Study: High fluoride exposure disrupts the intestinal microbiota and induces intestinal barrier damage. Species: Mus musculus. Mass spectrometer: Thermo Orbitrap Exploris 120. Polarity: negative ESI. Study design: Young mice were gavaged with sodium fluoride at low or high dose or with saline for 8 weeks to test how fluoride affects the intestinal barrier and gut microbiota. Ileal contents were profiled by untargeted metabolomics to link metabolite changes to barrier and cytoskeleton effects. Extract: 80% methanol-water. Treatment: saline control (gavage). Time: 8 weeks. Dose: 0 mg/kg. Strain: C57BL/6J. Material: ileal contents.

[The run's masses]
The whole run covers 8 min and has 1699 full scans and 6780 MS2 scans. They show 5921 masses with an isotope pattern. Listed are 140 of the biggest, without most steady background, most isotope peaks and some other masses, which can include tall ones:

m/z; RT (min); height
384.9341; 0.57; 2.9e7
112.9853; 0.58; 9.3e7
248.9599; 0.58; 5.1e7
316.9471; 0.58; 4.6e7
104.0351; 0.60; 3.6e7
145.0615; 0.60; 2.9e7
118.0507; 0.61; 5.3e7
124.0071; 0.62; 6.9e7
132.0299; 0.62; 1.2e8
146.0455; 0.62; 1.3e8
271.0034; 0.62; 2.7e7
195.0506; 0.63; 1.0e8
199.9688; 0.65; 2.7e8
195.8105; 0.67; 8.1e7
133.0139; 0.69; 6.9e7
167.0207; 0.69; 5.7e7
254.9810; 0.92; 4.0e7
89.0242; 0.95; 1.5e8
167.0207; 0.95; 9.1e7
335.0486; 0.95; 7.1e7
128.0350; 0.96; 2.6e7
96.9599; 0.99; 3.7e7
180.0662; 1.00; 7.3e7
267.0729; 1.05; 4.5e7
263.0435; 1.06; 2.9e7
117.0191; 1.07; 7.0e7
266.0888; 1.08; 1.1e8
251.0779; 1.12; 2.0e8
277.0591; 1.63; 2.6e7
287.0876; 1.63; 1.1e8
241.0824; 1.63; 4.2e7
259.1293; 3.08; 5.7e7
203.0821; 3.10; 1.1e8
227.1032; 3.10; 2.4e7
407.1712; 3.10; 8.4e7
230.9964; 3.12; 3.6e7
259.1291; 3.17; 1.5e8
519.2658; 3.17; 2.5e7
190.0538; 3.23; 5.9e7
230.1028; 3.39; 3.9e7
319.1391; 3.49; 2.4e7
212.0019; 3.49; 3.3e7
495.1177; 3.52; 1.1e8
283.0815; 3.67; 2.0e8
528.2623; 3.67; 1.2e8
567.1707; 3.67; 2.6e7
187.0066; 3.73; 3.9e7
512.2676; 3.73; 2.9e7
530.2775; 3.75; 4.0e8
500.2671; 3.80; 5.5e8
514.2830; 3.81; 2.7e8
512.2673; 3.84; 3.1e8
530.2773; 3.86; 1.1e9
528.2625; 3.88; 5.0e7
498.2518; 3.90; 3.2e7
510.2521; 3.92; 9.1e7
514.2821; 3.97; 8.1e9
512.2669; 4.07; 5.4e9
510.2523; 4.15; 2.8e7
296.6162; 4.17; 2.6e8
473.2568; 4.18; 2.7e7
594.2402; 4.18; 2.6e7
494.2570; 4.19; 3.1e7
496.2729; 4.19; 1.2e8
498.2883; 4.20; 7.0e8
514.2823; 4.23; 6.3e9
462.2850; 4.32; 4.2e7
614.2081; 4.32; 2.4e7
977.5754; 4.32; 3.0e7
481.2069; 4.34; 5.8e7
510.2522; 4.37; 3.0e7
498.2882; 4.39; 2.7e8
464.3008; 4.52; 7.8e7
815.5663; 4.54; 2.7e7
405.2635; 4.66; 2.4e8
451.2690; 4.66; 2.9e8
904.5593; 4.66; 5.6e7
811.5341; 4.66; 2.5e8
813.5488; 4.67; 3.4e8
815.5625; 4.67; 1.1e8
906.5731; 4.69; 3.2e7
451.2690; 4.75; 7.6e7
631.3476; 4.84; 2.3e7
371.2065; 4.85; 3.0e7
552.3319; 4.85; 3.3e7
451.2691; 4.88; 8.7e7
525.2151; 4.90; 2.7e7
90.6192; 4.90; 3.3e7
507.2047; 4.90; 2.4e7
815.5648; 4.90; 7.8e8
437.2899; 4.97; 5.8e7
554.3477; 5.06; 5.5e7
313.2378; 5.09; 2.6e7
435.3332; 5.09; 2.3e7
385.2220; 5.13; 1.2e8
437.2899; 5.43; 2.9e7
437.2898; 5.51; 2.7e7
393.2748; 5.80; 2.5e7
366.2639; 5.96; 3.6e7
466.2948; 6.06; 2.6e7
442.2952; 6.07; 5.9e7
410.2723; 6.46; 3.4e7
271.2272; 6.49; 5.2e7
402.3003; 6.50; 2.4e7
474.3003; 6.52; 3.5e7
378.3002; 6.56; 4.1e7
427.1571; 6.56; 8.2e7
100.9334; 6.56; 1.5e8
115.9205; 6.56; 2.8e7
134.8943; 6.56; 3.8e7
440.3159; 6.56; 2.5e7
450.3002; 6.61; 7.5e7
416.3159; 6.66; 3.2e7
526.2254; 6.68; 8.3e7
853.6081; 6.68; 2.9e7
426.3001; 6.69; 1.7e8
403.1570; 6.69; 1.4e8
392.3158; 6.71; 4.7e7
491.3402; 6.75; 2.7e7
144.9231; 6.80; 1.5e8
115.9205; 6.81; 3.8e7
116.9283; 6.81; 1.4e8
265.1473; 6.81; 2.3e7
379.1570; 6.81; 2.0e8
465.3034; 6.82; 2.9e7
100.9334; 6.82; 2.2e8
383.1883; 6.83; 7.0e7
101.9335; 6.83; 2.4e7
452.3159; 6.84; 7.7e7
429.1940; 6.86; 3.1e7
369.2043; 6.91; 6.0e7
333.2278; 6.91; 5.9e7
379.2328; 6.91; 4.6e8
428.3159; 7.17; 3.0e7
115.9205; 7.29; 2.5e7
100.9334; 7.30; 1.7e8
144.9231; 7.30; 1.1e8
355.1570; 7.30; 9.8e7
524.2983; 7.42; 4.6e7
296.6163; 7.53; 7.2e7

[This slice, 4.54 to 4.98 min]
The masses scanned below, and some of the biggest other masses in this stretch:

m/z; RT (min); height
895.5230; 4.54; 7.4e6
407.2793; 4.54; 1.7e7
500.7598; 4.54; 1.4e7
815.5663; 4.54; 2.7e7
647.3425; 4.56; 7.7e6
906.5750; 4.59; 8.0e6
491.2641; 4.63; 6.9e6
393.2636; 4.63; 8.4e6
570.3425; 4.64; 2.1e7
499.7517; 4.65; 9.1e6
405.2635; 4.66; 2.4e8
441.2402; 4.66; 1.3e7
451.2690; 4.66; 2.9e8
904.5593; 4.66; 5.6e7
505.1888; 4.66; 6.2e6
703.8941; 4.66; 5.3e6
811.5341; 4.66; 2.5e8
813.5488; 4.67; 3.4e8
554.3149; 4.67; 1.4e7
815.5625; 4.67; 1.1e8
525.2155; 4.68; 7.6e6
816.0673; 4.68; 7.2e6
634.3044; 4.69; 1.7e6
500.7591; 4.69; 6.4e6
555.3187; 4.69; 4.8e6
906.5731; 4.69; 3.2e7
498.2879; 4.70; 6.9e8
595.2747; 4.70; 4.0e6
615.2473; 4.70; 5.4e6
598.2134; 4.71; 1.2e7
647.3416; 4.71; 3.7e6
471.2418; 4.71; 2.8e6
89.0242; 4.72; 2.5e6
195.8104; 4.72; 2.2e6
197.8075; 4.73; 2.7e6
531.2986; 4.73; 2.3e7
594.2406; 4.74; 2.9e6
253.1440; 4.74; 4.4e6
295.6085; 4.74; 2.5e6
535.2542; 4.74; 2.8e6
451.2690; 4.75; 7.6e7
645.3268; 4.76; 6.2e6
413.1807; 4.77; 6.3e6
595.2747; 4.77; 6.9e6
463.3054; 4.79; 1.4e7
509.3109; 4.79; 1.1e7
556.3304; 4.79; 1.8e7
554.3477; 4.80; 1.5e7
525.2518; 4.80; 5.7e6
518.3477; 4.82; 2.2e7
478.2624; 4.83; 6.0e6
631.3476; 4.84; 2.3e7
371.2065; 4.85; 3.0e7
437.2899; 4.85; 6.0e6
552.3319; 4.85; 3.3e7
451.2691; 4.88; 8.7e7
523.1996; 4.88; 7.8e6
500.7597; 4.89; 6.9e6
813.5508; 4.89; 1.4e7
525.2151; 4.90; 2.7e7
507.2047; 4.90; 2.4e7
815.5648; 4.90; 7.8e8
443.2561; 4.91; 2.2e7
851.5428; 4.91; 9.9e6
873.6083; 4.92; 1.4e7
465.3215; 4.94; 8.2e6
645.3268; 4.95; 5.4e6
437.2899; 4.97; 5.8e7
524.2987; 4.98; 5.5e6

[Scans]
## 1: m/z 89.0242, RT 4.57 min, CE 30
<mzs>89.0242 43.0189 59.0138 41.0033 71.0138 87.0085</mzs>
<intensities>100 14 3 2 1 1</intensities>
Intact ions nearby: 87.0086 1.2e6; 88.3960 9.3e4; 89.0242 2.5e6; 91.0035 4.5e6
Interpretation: The ion is C3H5O3-.
Peak assignments: m/z 41.0033 C2HO-; m/z 43.0189 C2H3O-; m/z 59.0138 C2H3O2-; m/z 71.0138 C3H3O2-; m/z 89.0242 precursor

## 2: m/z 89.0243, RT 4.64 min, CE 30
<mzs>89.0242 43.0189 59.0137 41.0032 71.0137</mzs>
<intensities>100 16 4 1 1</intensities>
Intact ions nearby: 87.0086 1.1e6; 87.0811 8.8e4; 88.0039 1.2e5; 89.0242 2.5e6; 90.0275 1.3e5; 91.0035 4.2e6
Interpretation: The ion is C3H5O3-.
Peak assignments: m/z 41.0032 C2HO-; m/z 43.0189 C2H3O-; m/z 59.0137 C2H3O2-; m/z 71.0137 C3H3O2-; m/z 89.0242 precursor

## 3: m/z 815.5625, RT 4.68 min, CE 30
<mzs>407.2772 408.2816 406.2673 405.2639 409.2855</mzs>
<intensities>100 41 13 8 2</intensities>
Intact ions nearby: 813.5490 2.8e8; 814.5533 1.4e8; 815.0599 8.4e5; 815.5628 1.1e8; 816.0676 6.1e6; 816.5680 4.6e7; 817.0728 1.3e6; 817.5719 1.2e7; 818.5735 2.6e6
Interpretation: Tentative composition C48H79O10-.

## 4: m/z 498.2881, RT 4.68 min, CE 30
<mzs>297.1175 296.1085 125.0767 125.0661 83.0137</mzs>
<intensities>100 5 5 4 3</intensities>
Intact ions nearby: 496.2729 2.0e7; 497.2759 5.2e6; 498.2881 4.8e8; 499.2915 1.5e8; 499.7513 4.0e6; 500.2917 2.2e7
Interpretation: Tentative composition C26H44NO6S-. A better scan would help confirm this.

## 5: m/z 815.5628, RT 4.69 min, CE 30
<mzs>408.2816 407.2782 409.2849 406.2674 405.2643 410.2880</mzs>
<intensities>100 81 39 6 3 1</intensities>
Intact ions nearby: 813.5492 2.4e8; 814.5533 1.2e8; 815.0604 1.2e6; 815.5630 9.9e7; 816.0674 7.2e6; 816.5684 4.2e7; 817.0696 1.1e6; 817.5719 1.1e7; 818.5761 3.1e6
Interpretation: The ion is C48H79O10-.

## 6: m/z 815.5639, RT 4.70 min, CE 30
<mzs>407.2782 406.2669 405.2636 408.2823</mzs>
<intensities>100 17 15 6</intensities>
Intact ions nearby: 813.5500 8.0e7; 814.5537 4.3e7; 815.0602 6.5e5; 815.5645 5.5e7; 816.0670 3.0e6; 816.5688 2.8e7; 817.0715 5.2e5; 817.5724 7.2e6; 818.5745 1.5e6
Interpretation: Tentative composition C48H79O10-.

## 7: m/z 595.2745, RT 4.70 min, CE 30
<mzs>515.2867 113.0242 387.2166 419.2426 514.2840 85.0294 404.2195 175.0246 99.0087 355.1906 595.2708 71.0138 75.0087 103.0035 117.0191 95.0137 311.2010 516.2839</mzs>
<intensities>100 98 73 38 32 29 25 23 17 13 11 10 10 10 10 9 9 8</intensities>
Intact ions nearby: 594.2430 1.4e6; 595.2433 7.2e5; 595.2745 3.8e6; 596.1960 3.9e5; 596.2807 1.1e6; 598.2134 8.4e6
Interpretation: Ion C30H43O12-, likely [M-H]- of C30H44O12; structure open.
Peak assignments: m/z 71.0138 C3H3O2-; m/z 75.0087 C2H3O3-; m/z 85.0294 C4H5O2-; m/z 95.0137 C5H3O2-; m/z 99.0087 C4H3O3-; m/z 103.0035 C3H3O4-; m/z 113.0242 C5H5O3-; m/z 117.0191 C4H5O4-; m/z 175.0246 C6H7O6-; m/z 311.2010 C21H27O2-; m/z 355.1906 C22H27O4-; m/z 387.2166 C23H31O5-; m/z 404.2195 C23H32O6-•; m/z 419.2426 C24H35O6-; m/z 595.2708 precursor

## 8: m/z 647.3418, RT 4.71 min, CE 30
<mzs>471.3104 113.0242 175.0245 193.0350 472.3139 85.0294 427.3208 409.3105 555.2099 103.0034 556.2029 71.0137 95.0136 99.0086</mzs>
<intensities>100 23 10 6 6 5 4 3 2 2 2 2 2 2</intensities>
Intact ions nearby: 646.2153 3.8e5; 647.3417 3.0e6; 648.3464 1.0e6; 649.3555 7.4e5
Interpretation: Ion C35H51O11-, likely [M-H]- of C35H52O11; structure open.
Peak assignments: m/z 85.0294 C4H5O2-; m/z 113.0242 C5H5O3-; m/z 175.0245 C6H7O6-; m/z 193.0350 C6H9O7-; m/z 427.3208 C28H43O3-; m/z 471.3104 C29H43O5-

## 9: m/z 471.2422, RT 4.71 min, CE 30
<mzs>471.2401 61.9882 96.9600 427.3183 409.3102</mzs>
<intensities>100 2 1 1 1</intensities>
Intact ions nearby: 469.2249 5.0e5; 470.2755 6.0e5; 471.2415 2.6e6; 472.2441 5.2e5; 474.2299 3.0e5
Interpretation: The ion is C24H39O7S-. A better scan would help confirm this.

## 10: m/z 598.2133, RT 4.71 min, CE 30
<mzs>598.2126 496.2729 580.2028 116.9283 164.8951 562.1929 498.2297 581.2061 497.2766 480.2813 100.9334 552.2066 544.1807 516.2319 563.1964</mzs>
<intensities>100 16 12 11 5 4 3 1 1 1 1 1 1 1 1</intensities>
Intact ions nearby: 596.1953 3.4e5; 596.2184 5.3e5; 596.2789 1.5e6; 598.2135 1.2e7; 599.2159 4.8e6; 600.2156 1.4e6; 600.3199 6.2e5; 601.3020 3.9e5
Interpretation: Losses from the precursor: H2O to 580.2028, 2 H2O to 562.1929.

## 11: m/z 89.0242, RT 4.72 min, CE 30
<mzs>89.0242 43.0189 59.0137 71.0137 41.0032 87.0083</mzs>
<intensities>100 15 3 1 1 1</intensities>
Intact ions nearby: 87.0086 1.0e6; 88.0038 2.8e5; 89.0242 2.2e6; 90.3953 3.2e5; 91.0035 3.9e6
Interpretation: The ion is C3H5O3-.
Peak assignments: m/z 41.0032 C2HO-; m/z 43.0189 C2H3O-; m/z 59.0137 C2H3O2-; m/z 71.0137 C3H3O2-; m/z 89.0242 precursor

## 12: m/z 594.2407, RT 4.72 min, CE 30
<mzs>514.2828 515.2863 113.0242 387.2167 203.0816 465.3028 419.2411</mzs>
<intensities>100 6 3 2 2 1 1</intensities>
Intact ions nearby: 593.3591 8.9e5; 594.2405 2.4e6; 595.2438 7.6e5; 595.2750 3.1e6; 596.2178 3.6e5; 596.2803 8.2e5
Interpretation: Ion C26H44NO10S2-, likely [M-H]- of C26H45NO10S2; structure open. Likely class: Steroids and steroid derivatives.
Candidates for C26H45NO10S2 [M-H]-, with the chance of each: CC(CCC(=O)NCCS(=O)(=O)O)C1CCC2C3C(OS(=O)(=O)O)CC4CC(O)CCC4(C)C3CC(O)C12C (12%); CC(CCC(=O)NCCS(=O)(=O)O)C1CCC2C3C(OS(=O)(=O)O)C(O)C4CC(O)CCC4(C)C3CCC12C (10%); 3-Sulfocholyltaurine, CC(CCC(=O)NCCS(=O)(=O)O)C1CCC2C3C(O)CC4CC(OS(=O)(=O)O)CCC4(C)C3CC(O)C12C (10%); other (68%)
Peak assignments: m/z 514.2828 C26H44NO7S-

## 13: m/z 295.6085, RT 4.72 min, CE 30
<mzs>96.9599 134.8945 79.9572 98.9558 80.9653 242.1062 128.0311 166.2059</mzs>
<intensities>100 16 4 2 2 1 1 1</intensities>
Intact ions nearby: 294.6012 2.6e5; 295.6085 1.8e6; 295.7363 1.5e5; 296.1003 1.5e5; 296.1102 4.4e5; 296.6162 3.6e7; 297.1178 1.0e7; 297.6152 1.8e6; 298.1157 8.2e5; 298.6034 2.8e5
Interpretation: Reads as inorganic or metal-containing ion.

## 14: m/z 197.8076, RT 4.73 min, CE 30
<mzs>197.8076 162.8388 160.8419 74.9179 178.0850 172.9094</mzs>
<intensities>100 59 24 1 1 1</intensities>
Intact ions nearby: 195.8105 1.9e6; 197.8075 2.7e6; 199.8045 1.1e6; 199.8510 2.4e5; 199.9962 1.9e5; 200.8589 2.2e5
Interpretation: Reads as inorganic or metal-containing ion.

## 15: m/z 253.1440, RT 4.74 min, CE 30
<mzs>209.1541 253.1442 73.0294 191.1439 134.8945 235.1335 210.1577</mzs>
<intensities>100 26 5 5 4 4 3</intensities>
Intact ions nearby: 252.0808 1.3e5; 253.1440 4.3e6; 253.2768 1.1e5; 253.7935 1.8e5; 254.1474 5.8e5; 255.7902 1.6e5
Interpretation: Ion C14H21O4-, likely [M-H]- of C14H22O4; structure open.
Candidates for C14H22O4 [M-H]-, with the chance of each: 6-methyl-2-(4-methylpent-3-enyl)hept-2-enedioic acid, CC(C)=CCCC(=CCCC(C)C(=O)O)C(=O)O (9%); CC(=CCCC(C)C(=O)O)CCC=C(C)C(=O)O (in silico) (9%); 2,4,7,9-tetramethyldeca-2,8-dienedioic acid, CC(=CC(C)CCC(C)C=C(C)C(=O)O)C(=O)O (4%); other (78%)
Peak assignments: m/z 73.0294 C3H5O2-; m/z 191.1439 C13H19O-; m/z 209.1541 C13H21O2-; m/z 253.1442 precursor

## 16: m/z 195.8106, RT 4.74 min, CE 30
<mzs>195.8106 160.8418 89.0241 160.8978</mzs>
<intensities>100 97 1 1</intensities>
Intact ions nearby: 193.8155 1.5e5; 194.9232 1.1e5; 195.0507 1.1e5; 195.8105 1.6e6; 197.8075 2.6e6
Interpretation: Reads as inorganic or metal-containing ion. A better scan would help confirm this.

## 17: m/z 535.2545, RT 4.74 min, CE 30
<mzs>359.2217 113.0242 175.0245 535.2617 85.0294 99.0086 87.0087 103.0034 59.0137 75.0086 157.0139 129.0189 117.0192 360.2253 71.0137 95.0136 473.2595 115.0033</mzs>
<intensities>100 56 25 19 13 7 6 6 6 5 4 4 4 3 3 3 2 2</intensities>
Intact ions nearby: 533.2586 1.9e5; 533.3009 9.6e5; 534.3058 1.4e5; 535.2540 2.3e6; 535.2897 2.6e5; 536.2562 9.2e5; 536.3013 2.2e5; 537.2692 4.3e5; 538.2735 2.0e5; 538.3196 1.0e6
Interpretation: The ion is C28H39O10-.
Peak assignments: m/z 59.0137 C2H3O2-; m/z 75.0086 C2H3O3-; m/z 85.0294 C4H5O2-; m/z 87.0087 C3H3O3-; m/z 99.0086 C4H3O3-; m/z 103.0034 C3H3O4-; m/z 113.0242 C5H5O3-; m/z 175.0245 C6H7O6-; m/z 359.2217 C22H31O4-

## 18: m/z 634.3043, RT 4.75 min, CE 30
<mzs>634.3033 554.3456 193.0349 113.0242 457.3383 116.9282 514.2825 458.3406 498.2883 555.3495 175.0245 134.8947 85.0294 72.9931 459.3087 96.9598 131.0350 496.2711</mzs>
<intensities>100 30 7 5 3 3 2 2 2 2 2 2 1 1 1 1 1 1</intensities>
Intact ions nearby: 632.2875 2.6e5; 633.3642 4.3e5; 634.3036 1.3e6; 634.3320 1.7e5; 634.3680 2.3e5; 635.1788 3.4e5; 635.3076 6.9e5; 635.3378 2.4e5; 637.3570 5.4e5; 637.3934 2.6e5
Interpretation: Tentative composition C33H48NO9S-.

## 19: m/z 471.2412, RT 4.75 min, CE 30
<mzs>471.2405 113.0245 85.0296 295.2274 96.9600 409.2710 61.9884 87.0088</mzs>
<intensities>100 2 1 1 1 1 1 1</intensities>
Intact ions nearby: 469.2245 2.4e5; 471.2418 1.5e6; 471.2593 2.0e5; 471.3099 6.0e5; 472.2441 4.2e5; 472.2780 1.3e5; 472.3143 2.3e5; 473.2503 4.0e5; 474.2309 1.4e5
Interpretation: The ion is C24H39O7S-. Likely class: Steroids and steroid derivatives. A better scan would help confirm this.
Peak assignments: m/z 85.0296 C4H5O2-; m/z 87.0088 C3H3O3-; m/z 96.9600 HO4S-; m/z 113.0245 C5H5O3-; m/z 295.2274 C18H31O3-; m/z 471.2405 precursor

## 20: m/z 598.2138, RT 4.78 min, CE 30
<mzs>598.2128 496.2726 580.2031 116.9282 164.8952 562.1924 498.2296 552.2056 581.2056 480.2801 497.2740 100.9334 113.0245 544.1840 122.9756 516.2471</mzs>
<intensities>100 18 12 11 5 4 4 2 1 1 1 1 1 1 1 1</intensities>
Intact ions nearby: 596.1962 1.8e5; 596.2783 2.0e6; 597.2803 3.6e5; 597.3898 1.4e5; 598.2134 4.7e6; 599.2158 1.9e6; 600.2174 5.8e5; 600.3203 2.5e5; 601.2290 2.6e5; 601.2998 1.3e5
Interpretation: Losses from the precursor: H2O to 580.2031, 2 H2O to 562.1924.

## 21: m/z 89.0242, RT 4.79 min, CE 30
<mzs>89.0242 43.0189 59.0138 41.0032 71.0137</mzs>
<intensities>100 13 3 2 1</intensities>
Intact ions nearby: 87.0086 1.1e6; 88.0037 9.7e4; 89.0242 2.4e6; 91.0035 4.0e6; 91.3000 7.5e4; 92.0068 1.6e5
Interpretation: The ion is C3H5O3-.
Peak assignments: m/z 41.0032 C2HO-; m/z 43.0189 C2H3O-; m/z 59.0138 C2H3O2-; m/z 71.0137 C3H3O2-; m/z 89.0242 precursor

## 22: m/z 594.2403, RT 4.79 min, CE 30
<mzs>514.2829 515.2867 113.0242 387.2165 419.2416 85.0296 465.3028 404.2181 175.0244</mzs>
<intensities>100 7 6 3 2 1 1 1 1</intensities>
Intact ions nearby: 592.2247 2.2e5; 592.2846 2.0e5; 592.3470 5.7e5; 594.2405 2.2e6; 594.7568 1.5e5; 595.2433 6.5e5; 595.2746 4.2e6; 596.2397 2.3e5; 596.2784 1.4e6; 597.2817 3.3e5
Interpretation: Ion C26H44NO10S2-, likely [M-H]- of C26H45NO10S2; structure open.
Candidates for C26H45NO10S2 [M-H]-, with the chance of each: CC(CCC(=O)NCCS(=O)(=O)O)C1CCC2C3C(OS(=O)(=O)O)CC4CC(O)CCC4(C)C3CC(O)C12C (12%); CC(CCC(=O)NCCS(=O)(=O)O)C1CCC2C3C(OS(=O)(=O)O)C(O)C4CC(O)CCC4(C)C3CCC12C (10%); 3-Sulfocholyltaurine, CC(CCC(=O)NCCS(=O)(=O)O)C1CCC2C3C(O)CC4CC(OS(=O)(=O)O)CCC4(C)C3CC(O)C12C (10%); other (68%)
Peak assignments: m/z 113.0242 C5H5O3-; m/z 514.2829 C26H44NO7S-

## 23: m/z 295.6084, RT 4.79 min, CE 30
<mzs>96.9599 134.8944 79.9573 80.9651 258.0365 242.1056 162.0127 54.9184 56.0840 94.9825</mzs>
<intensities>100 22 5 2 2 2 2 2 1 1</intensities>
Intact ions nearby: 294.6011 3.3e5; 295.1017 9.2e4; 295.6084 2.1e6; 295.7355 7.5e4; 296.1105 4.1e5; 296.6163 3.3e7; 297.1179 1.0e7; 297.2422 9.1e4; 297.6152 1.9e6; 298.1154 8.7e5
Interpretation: Reads as inorganic or metal-containing ion.

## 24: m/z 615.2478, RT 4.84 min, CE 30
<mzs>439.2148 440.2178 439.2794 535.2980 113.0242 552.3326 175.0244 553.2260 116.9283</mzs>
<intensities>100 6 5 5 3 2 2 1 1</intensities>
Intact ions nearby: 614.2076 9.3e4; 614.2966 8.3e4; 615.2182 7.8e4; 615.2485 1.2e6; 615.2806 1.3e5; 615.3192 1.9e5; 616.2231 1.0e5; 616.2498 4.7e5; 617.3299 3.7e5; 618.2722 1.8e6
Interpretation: Candidate ion formulas, none certain: C36H37F2N2O3S- 0.59. The first would be C36H38F2N2O3S as [M-H]-.

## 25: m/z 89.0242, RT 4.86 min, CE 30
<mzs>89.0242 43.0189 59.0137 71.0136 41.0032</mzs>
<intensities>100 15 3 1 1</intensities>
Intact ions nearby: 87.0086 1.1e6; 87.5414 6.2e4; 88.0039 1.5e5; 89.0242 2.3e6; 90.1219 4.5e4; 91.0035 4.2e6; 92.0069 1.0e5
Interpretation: The ion is C3H5O3-.
Peak assignments: m/z 41.0032 C2HO-; m/z 43.0189 C2H3O-; m/z 59.0137 C2H3O2-; m/z 71.0136 C3H3O2-; m/z 89.0242 precursor

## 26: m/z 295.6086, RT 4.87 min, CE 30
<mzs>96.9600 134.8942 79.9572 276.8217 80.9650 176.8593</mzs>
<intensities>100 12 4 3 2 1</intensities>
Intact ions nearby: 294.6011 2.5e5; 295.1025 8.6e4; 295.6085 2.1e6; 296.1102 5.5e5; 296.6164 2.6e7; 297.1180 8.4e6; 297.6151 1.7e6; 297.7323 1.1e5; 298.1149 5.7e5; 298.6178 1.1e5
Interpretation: Reads as inorganic or metal-containing ion.

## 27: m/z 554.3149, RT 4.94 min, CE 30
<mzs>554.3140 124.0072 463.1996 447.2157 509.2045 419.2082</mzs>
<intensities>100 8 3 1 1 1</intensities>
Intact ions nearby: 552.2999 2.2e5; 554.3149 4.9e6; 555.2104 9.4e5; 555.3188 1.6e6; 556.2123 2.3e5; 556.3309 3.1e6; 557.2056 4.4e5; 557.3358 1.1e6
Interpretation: Ion C29H48NO7S-, likely [M-H]- of C29H49NO7S; structure open. Likely class: Steroids and steroid derivatives.
Peak assignments: m/z 124.0072 C2H6NO3S-; m/z 554.3140 precursor

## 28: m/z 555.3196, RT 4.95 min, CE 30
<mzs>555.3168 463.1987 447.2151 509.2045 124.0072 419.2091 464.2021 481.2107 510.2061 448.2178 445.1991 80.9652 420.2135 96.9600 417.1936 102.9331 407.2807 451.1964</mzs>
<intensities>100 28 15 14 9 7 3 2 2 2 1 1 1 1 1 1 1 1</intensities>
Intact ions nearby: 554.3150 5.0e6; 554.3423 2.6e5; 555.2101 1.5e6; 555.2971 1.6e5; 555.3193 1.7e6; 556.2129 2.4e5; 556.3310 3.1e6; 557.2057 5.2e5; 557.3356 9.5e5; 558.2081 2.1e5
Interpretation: Tentative composition C29H48NO7S-. What was isolated is the M+1 isotope of that ion.

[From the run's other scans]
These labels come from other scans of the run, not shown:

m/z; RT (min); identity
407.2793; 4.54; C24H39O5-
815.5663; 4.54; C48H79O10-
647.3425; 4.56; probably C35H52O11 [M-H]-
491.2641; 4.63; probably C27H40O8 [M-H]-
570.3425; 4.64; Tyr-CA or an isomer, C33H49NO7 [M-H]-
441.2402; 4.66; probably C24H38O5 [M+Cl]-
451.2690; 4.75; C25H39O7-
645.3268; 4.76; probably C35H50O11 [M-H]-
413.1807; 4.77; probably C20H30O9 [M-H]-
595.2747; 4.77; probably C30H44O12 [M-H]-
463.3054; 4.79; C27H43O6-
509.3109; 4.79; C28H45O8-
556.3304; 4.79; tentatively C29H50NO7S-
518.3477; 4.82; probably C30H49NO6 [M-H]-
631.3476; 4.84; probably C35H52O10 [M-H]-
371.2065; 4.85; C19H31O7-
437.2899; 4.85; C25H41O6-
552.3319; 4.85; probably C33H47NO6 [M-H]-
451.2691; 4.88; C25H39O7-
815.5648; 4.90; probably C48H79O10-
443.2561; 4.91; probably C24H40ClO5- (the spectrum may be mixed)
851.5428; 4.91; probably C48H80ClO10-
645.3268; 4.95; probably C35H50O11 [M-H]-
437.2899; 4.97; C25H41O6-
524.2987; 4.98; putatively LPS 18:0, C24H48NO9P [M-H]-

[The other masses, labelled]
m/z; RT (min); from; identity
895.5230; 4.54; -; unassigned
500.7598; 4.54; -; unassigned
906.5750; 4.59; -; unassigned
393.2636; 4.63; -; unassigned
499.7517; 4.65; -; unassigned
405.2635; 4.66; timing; probably [M-H]- of the molecule that gives 441.2402 (C24H38O5)
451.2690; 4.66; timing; probably [M+HCOO]- of the molecule that gives 441.2402 (C24H38O5)
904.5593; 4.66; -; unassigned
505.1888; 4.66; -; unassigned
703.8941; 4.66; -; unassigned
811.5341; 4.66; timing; probably [2M-H]- of the molecule that gives 441.2402 (C24H38O5)
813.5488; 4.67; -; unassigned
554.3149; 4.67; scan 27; probably C29H49NO7S [M-H]-
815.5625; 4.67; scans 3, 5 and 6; tentatively C48H79O10-
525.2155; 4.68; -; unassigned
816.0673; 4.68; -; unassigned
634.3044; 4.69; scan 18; tentatively C33H48NO9S-
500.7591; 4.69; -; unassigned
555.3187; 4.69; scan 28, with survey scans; probably an isotope peak of 554.3149
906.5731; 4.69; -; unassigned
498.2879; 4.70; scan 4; tentatively C26H44NO6S-
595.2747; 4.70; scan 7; probably C30H44O12 [M-H]-
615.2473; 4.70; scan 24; unassigned
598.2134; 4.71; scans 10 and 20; unassigned
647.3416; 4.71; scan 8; probably C35H52O11 [M-H]-
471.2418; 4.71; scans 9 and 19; probably C24H39O7S-
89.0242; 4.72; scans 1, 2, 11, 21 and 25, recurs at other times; C3H5O3- (perhaps background, or a peak's tail)
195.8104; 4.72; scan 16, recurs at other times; probably an inorganic or metal-containing ion (perhaps background, or a peak's tail)
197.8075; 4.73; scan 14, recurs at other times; probably an inorganic or metal-containing ion (perhaps background, or a peak's tail)
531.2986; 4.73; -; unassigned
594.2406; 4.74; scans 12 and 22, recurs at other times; probably C26H45NO10S2 [M-H]- (perhaps background, or a peak's tail)
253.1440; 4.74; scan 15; probably C14H22O4 [M-H]-
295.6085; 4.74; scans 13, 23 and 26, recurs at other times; probably an inorganic or metal-containing ion (perhaps background, or a peak's tail)
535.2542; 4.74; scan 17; C28H39O10-
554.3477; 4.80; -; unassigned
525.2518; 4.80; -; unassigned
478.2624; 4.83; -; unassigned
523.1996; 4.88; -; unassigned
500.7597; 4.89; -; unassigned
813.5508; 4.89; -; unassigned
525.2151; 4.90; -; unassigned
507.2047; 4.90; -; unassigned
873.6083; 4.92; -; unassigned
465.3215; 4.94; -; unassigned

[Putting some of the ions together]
- At 4.66 min, 4 masses probably come from one molecule, C24H38O5: 441.2402 [M+Cl]-, 405.2635 [M-H]-, 451.2690 [M+HCOO]- and 811.5341 [2M-H]-.